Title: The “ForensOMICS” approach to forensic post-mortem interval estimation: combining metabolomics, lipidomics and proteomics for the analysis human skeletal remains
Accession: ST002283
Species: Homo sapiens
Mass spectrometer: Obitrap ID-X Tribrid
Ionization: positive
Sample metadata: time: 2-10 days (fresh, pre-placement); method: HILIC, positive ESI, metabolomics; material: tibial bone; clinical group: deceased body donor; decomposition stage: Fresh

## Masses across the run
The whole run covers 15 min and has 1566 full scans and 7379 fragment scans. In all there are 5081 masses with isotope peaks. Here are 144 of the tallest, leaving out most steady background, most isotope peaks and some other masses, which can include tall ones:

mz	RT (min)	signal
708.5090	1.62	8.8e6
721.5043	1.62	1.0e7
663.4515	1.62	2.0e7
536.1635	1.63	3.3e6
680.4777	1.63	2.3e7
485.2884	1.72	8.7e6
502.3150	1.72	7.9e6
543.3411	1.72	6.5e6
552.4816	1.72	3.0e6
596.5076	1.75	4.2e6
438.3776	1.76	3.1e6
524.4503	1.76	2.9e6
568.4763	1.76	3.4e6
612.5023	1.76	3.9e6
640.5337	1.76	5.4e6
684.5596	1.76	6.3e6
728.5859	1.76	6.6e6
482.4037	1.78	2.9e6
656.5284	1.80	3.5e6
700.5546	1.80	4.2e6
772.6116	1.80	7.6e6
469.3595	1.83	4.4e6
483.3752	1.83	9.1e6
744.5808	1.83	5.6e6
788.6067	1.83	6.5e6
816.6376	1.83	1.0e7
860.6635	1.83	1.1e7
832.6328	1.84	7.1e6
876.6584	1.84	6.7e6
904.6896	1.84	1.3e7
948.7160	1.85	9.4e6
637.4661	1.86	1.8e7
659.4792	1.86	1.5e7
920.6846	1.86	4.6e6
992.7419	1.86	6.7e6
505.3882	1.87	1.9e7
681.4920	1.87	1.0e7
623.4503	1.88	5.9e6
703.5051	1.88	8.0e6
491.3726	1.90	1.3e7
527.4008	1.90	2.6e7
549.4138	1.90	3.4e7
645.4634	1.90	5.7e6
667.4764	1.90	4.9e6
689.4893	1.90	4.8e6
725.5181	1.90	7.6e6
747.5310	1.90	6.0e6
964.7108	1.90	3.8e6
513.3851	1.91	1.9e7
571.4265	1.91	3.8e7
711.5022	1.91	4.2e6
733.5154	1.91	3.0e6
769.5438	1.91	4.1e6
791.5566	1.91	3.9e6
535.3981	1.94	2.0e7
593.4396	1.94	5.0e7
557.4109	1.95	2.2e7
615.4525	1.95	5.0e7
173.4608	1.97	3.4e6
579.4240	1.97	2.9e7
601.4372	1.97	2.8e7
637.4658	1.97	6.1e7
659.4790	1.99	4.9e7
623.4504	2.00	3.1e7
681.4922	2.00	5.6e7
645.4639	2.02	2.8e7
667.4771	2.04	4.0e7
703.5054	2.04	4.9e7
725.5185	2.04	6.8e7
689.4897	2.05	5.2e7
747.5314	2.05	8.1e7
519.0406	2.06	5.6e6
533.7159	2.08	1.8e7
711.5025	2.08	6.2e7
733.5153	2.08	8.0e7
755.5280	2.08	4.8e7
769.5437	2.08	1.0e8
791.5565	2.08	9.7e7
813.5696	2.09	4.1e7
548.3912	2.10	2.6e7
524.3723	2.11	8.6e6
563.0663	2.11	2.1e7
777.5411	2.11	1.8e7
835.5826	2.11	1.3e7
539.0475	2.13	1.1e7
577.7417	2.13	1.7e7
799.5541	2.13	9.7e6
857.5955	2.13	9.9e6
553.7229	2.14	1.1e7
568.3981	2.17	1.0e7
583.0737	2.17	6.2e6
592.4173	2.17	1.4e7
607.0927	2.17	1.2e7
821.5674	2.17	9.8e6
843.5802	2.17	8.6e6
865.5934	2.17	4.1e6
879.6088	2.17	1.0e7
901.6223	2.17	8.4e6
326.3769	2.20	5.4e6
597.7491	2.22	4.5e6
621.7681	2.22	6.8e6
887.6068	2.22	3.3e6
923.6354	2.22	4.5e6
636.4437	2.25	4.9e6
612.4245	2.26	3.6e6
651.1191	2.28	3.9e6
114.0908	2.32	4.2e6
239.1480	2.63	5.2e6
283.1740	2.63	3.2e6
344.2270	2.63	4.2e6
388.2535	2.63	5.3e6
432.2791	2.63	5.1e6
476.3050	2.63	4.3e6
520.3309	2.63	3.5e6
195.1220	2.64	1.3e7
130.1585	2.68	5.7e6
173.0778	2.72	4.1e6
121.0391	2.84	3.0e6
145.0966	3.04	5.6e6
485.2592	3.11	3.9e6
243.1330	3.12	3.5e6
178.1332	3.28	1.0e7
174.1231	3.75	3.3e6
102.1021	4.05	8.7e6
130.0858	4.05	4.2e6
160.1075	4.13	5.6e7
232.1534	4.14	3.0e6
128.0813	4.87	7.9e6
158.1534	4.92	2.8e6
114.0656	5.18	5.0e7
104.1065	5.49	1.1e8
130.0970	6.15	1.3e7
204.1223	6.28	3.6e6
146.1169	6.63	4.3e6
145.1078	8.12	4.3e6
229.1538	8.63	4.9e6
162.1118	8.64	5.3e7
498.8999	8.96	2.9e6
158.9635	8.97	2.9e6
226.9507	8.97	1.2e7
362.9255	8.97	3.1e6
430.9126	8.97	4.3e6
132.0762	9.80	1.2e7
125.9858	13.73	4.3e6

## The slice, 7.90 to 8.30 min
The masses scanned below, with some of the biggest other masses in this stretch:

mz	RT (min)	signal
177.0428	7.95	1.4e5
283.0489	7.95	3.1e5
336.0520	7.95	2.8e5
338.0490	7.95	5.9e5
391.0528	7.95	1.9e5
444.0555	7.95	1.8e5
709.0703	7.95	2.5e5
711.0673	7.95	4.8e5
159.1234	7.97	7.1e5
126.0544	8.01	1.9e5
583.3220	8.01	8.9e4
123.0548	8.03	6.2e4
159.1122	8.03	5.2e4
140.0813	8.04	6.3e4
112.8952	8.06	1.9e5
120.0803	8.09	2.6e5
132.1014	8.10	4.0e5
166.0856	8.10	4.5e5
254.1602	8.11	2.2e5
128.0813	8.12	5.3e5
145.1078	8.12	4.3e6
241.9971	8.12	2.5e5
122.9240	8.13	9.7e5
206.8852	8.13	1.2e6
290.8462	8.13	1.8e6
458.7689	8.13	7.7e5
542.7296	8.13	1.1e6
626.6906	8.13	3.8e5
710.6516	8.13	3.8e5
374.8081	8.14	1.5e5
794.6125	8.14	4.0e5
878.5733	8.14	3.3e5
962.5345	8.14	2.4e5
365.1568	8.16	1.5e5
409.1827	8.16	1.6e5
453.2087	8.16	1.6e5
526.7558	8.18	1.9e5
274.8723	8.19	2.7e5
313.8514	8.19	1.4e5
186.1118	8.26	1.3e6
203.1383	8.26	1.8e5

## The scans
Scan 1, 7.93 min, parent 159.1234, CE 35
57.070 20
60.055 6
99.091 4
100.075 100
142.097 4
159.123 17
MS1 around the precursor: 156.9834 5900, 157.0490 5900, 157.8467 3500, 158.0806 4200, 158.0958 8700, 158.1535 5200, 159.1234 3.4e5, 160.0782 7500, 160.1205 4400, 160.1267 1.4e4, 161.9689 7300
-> Likely formula C6H14N4O ([M+H]+, ion C6H15N4O+). Estimated probability 0.99.
Assigned peaks: 57.070 = C4H9+; 99.091 = C5H11N2+ (CH4N2O lost); 100.075 = C5H10NO+ (CH5N3 lost); 142.097 = C6H12N3O+ (NH3 lost); 159.123 = precursor

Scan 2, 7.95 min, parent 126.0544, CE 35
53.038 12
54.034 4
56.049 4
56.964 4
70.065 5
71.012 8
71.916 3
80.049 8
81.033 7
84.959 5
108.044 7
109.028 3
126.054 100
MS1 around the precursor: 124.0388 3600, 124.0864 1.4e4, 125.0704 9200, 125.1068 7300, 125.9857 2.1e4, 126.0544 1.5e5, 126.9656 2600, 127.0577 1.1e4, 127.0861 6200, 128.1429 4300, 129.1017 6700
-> Likely formula C6H7NO2 ([M+H]+, ion C6H8NO2+). Estimated probability 0.76.
Candidates for C6H7NO2 [M+H]+, with the chance of each: 2-methyl-4H-1,4-oxazepin-5-one, CC1=CNC(=O)C=CO1 (5%); 5-hydroxy-2-methyl-3H-pyridin-4-one, CC1=NC=C(O)C(=O)C1 (4%); 5-hydroxy-6-methyl-3H-pyridin-4-one, CC1=C(O)C(=O)CC=N1 (3%); not listed (88%)
Assigned peaks: 53.038 = C4H5+ (C2H3NO2 lost); 54.034 = C3H4N+ (C3H4O2 lost); 56.049 = C3H6N+ (C3H2O2 lost); 70.065 = C4H8N+ (C2O2 lost); 71.012 = C3H3O2+ (C3H5N lost); 80.049 = C5H6N+ (CH2O2 lost); 81.033 = C5H5O+ (CH3NO lost); 108.044 = C6H6NO+ (H2O lost); 109.028 = C6H5O2+ (NH3 lost); 126.054 = precursor

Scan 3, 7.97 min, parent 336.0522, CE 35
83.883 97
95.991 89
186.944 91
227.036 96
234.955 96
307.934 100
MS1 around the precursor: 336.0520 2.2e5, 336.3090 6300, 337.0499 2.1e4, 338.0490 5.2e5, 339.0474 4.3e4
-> Reads as inorganic or metal-containing ion. Estimated probability 0.65.

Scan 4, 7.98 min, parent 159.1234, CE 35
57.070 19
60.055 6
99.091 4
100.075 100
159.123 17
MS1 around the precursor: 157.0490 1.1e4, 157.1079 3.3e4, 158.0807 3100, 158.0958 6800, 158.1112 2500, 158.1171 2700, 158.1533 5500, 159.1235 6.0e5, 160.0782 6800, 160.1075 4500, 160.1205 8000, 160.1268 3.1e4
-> Likely formula C6H14N4O ([M+H]+, ion C6H15N4O+). Estimated probability 0.99.
Assigned peaks: 57.070 = C4H9+; 99.091 = C5H11N2+ (CH4N2O lost); 100.075 = C5H10NO+ (CH5N3 lost); 159.123 = precursor

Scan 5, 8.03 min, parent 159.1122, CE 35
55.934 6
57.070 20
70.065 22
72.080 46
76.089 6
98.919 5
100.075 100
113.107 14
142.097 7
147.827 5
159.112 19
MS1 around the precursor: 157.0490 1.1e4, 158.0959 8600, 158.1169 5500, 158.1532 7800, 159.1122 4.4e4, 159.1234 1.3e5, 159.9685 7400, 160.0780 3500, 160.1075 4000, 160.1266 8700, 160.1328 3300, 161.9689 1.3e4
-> Likely formula C7H14N2O2 ([M+H]+, ion C7H15N2O2+). Estimated probability 0.94.
Candidates for C7H14N2O2 [M+H]+, with the chance of each: CC(=O)C(=O)NCCCCN (in silico) (9%); 2-formamido-N,3-dimethylbutanamide, CNC(=O)C(NC=O)C(C)C (3%); not listed (88%)
Assigned peaks: 57.070 = C4H9+; 70.065 = C4H8N+ (C3H7NO2 lost); 72.080 = C4H10N+ (C3H5NO2 lost); 100.075 = C5H10NO+ (C2H5NO lost); 113.107 = C6H13N2+ (CH2O2 lost); 159.112 = precursor

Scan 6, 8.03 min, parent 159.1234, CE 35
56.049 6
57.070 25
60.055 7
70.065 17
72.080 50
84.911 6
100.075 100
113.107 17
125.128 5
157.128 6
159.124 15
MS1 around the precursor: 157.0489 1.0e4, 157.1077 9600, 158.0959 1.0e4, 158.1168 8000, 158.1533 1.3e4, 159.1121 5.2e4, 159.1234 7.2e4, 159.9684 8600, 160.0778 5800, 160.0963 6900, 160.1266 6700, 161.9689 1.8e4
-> Likely formula C6H14N4O ([M+H]+, ion C6H15N4O+). Estimated probability 0.97.
Assigned peaks: 56.049 = C3H6N+; 57.070 = C4H9+; 70.065 = C4H8N+ (C2H7N3O lost); 72.080 = C4H10N+ (C2H5N3O lost); 100.075 = C5H10NO+ (CH5N3 lost); 159.124 = precursor

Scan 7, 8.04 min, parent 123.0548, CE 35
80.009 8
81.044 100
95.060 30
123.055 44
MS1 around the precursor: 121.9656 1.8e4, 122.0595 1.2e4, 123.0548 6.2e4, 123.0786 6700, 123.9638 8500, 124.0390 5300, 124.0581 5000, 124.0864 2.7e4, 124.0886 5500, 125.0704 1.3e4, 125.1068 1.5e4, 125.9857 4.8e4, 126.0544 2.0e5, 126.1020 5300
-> Likely formula C6H6N2O ([M+H]+, ion C6H7N2O+). Estimated probability 0.94.
Candidates, with the chance of each: 2-Acetylpyrazine, CC(=O)c1cnccn1 as [M+H]+ (11%); imidazole propionate, O=C(O)CCc1c[nH]cn1 as [M+H-H2O]+ (5%); 1-pyrimidin-2-ylethenol, C=C(O)c1ncccn1 as [M+H]+ (4%); not listed (80%)
Assigned peaks: 81.044 = C4H5N2+ (C2H2O lost); 95.060 = C5H7N2+ (CO lost); 123.055 = precursor

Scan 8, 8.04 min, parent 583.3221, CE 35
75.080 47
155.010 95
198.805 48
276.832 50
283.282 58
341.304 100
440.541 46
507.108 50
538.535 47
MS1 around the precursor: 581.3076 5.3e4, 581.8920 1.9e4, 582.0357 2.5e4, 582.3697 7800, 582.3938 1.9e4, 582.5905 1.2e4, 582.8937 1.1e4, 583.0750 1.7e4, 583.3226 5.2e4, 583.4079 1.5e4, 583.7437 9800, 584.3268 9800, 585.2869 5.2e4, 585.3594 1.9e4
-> Ion formula probably C27H52O11P+. A better scan would help confirm this. Much of the strong signal is not assigned to this ion. The spectrum may be mixed.

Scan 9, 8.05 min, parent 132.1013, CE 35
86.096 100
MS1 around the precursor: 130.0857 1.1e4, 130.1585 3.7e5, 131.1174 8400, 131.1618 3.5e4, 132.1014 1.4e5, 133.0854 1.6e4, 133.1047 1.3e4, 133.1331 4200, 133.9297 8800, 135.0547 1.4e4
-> [M+H]+ of C6H13NO2; a weak lead is Leucine, CC(C)CC(N)C(=O)O or something close to it. Estimated probability 0.55. Class: Carboxylic acids and derivatives.
Assigned peaks: 86.096 = C5H12N+ (CH2O2 lost)

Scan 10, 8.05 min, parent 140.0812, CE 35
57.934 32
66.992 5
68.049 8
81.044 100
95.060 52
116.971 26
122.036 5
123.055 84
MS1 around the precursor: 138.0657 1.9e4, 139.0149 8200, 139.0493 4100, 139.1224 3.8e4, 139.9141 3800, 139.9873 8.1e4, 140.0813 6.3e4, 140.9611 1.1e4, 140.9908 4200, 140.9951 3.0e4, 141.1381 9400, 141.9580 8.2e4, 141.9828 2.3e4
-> Likely formula C6H9N3O ([M+H]+, ion C6H10N3O+). Estimated probability 0.98.
Candidates for C6H9N3O [M+H]+, with the chance of each: 3-(1H-imidazol-5-yl)propanamide, NC(=O)CCc1cnc[nH]1 (10%); not listed (90%)
Assigned peaks: 68.049 = C4H6N+ (C2H4N2O lost); 81.044 = C4H5N2+ (C2H5NO lost); 95.060 = C5H7N2+ (CH3NO lost); 123.055 = C6H7N2O+ (NH3 lost)

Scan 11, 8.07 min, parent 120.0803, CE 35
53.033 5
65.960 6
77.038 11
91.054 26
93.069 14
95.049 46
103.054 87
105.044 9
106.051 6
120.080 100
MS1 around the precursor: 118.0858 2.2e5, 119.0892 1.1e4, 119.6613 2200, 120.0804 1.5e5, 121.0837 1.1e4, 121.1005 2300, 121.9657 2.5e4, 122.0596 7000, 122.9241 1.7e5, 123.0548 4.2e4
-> Composition C8H10N+; not identified further. Possibly formed in the source. Estimated probability 1.00.
Assigned peaks: 77.038 = C6H5+ (C2H5N lost); 91.054 = C7H7+ (CH3N lost); 93.069 = C7H9+ (HCN lost); 103.054 = C8H7+ (NH3 lost); 120.080 = precursor

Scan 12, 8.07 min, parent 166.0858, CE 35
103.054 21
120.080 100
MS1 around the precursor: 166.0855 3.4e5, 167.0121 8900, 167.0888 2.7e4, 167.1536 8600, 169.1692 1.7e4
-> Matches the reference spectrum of Phenylalanine. Formula C9H11NO2, ion [M+H]+, structure NC(Cc1ccccc1)C(=O)O. Class: Organic acids and derivatives > Carboxylic acids and derivatives.
Assigned peaks: 103.054 = C8H7+ (CH5NO2 lost); 120.080 = C8H10N+ (CH2O2 lost)

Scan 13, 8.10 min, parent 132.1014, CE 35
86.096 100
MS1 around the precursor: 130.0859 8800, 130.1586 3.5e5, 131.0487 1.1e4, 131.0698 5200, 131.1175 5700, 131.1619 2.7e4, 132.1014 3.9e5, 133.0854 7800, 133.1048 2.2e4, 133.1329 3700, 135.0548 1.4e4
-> [M+H]+ of C6H13NO2; a weak lead is Isoleucine, CCC(C)C(N)C(=O)O or something close to it. Estimated probability 0.53. Class: Carboxylic acids and derivatives.
Assigned peaks: 86.096 = C5H12N+ (CH2O2 lost)

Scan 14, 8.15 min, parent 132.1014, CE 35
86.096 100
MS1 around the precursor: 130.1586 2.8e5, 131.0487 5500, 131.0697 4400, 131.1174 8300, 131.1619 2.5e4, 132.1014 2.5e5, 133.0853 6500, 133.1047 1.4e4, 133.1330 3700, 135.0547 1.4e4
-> Likely formula C6H13NO2 ([M+H]+, ion C6H14NO2+). Estimated probability 0.82. Class: Carboxylic acids and derivatives.
Candidates for C6H13NO2 [M+H]+, with the chance of each: Leucine, CC(C)CC(N)C(=O)O (36%); Norleucine, CCCCC(N)C(=O)O (17%); Isoleucine, CCC(C)C(N)C(=O)O (3%); not listed (44%)
Assigned peaks: 86.096 = C5H12N+ (CH2O2 lost)

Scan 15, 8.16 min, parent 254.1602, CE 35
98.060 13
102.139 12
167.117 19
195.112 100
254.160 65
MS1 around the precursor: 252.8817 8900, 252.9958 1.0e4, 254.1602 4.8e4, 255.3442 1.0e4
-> Ion formula probably C11H20N5O2+. Estimated probability 0.54.
Candidates for C11H19N5O2 [M+H]+, with the chance of each: Verpacamide A, NC(N)=NCCCC1NC(=O)C2CCCN2C1=O (18%); not listed (82%)
Assigned peaks: 98.060 = C5H8NO+; 167.117 = C9H15N2O+ (C2H5N3O lost); 195.112 = C10H15N2O2+ (CH5N3 lost); 254.160 = precursor

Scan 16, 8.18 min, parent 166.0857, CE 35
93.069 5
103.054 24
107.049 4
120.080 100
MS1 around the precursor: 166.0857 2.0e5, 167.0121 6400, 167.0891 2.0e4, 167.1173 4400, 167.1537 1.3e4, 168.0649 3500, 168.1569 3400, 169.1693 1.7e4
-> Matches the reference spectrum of Phenylalanine. Formula C9H11NO2, ion [M+H]+, structure c1ccccc1CC(N)C(=O)O. Compound class: Organic acids and derivatives > Carboxylic acids and derivatives.
Assigned peaks: 93.069 = C7H9+ (C2H3NO2 lost); 103.054 = C8H7+ (CH5NO2 lost); 107.049 = C7H7O+ (C2H5NO lost); 120.080 = C8H10N+ (CH2O2 lost)

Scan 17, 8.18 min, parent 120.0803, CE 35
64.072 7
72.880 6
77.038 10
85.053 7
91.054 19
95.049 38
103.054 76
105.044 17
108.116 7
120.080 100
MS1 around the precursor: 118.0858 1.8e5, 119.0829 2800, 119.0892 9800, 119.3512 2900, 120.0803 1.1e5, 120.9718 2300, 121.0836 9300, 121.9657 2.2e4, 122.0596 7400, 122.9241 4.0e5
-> Comes out with scan 12, whose fragments include this mass, so it may be a piece formed before the scan. Without that clue: Composition C8H10N+; not identified further. Possibly formed in the source. Estimated probability 1.00.
Assigned peaks: 77.038 = C6H5+ (C2H5N lost); 91.054 = C7H7+ (CH3N lost); 103.054 = C8H7+ (NH3 lost); 120.080 = precursor

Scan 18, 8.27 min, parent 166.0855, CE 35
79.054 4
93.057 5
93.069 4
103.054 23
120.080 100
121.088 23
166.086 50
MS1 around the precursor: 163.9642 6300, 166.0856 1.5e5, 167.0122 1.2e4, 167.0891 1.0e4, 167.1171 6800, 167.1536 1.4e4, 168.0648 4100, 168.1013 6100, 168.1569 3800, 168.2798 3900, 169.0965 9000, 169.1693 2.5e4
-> Putatively Phenylalanine (C9H11NO2, [M+H]+): NC(Cc1ccccc1)C(=O)O. (Organic acids and derivatives / Carboxylic acids and derivatives).
Assigned peaks: 79.054 = C6H7+ from *c1ccccc1; 93.069 = C7H9+ from *Cc1ccccc1; 103.054 = C8H7+ (CH5NO2 lost); 120.080 = C8H10N+ phenylalanine immonium; 166.086 = precursor

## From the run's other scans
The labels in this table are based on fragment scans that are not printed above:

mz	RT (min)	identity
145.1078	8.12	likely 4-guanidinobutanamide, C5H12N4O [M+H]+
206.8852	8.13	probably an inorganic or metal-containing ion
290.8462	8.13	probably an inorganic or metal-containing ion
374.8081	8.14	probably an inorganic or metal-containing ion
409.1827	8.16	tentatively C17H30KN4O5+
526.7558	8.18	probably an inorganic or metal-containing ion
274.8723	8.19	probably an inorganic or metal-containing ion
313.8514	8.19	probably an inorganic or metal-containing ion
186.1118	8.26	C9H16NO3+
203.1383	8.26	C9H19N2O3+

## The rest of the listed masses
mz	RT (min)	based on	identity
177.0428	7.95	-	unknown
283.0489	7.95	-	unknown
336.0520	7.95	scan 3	probably an inorganic or metal-containing ion
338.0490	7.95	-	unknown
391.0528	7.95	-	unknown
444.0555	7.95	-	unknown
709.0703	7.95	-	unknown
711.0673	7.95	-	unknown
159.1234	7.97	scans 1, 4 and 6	probably C6H14N4O [M+H]+
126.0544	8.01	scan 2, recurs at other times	probably C6H7NO2 [M+H]+ (perhaps background, or a peak's tail)
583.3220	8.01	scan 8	tentatively C27H52O11P+ (the spectrum may be mixed)
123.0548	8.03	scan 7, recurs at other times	probably C6H6N2O [M+H]+ (perhaps background, or a peak's tail)
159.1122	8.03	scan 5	probably C7H14N2O2 [M+H]+
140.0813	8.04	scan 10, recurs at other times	probably C6H9N3O [M+H]+ (perhaps background, or a peak's tail)
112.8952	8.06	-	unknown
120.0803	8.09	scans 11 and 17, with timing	C8H10N+, probably an in-source fragment of the molecule that gives 166.0856 (putatively Phenylalanine)
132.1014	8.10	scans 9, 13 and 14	tentatively Leucine or an isomer, C6H13NO2 [M+H]+
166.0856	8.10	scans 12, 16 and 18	putatively Phenylalanine, C9H11NO2 [M+H]+
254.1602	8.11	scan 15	tentatively C11H20N5O2+
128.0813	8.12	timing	probably [M+H-NH3]+ of the molecule that gives 145.1078 (likely 4-guanidinobutanamide)
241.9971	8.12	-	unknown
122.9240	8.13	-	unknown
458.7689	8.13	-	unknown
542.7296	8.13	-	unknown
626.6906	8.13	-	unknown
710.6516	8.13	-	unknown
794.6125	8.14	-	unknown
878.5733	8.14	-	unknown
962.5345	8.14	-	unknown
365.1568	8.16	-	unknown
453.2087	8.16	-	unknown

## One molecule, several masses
- At 8.10 min, 2 masses probably come from one molecule, putatively Phenylalanine (C9H11NO2): 166.0856 [M+H]+ and 120.0803 fragment.
- At 8.12 min, 2 masses probably come from one molecule, likely 4-guanidinobutanamide (C5H12N4O): 145.1078 [M+H]+ and 128.0813 [M+H-NH3]+.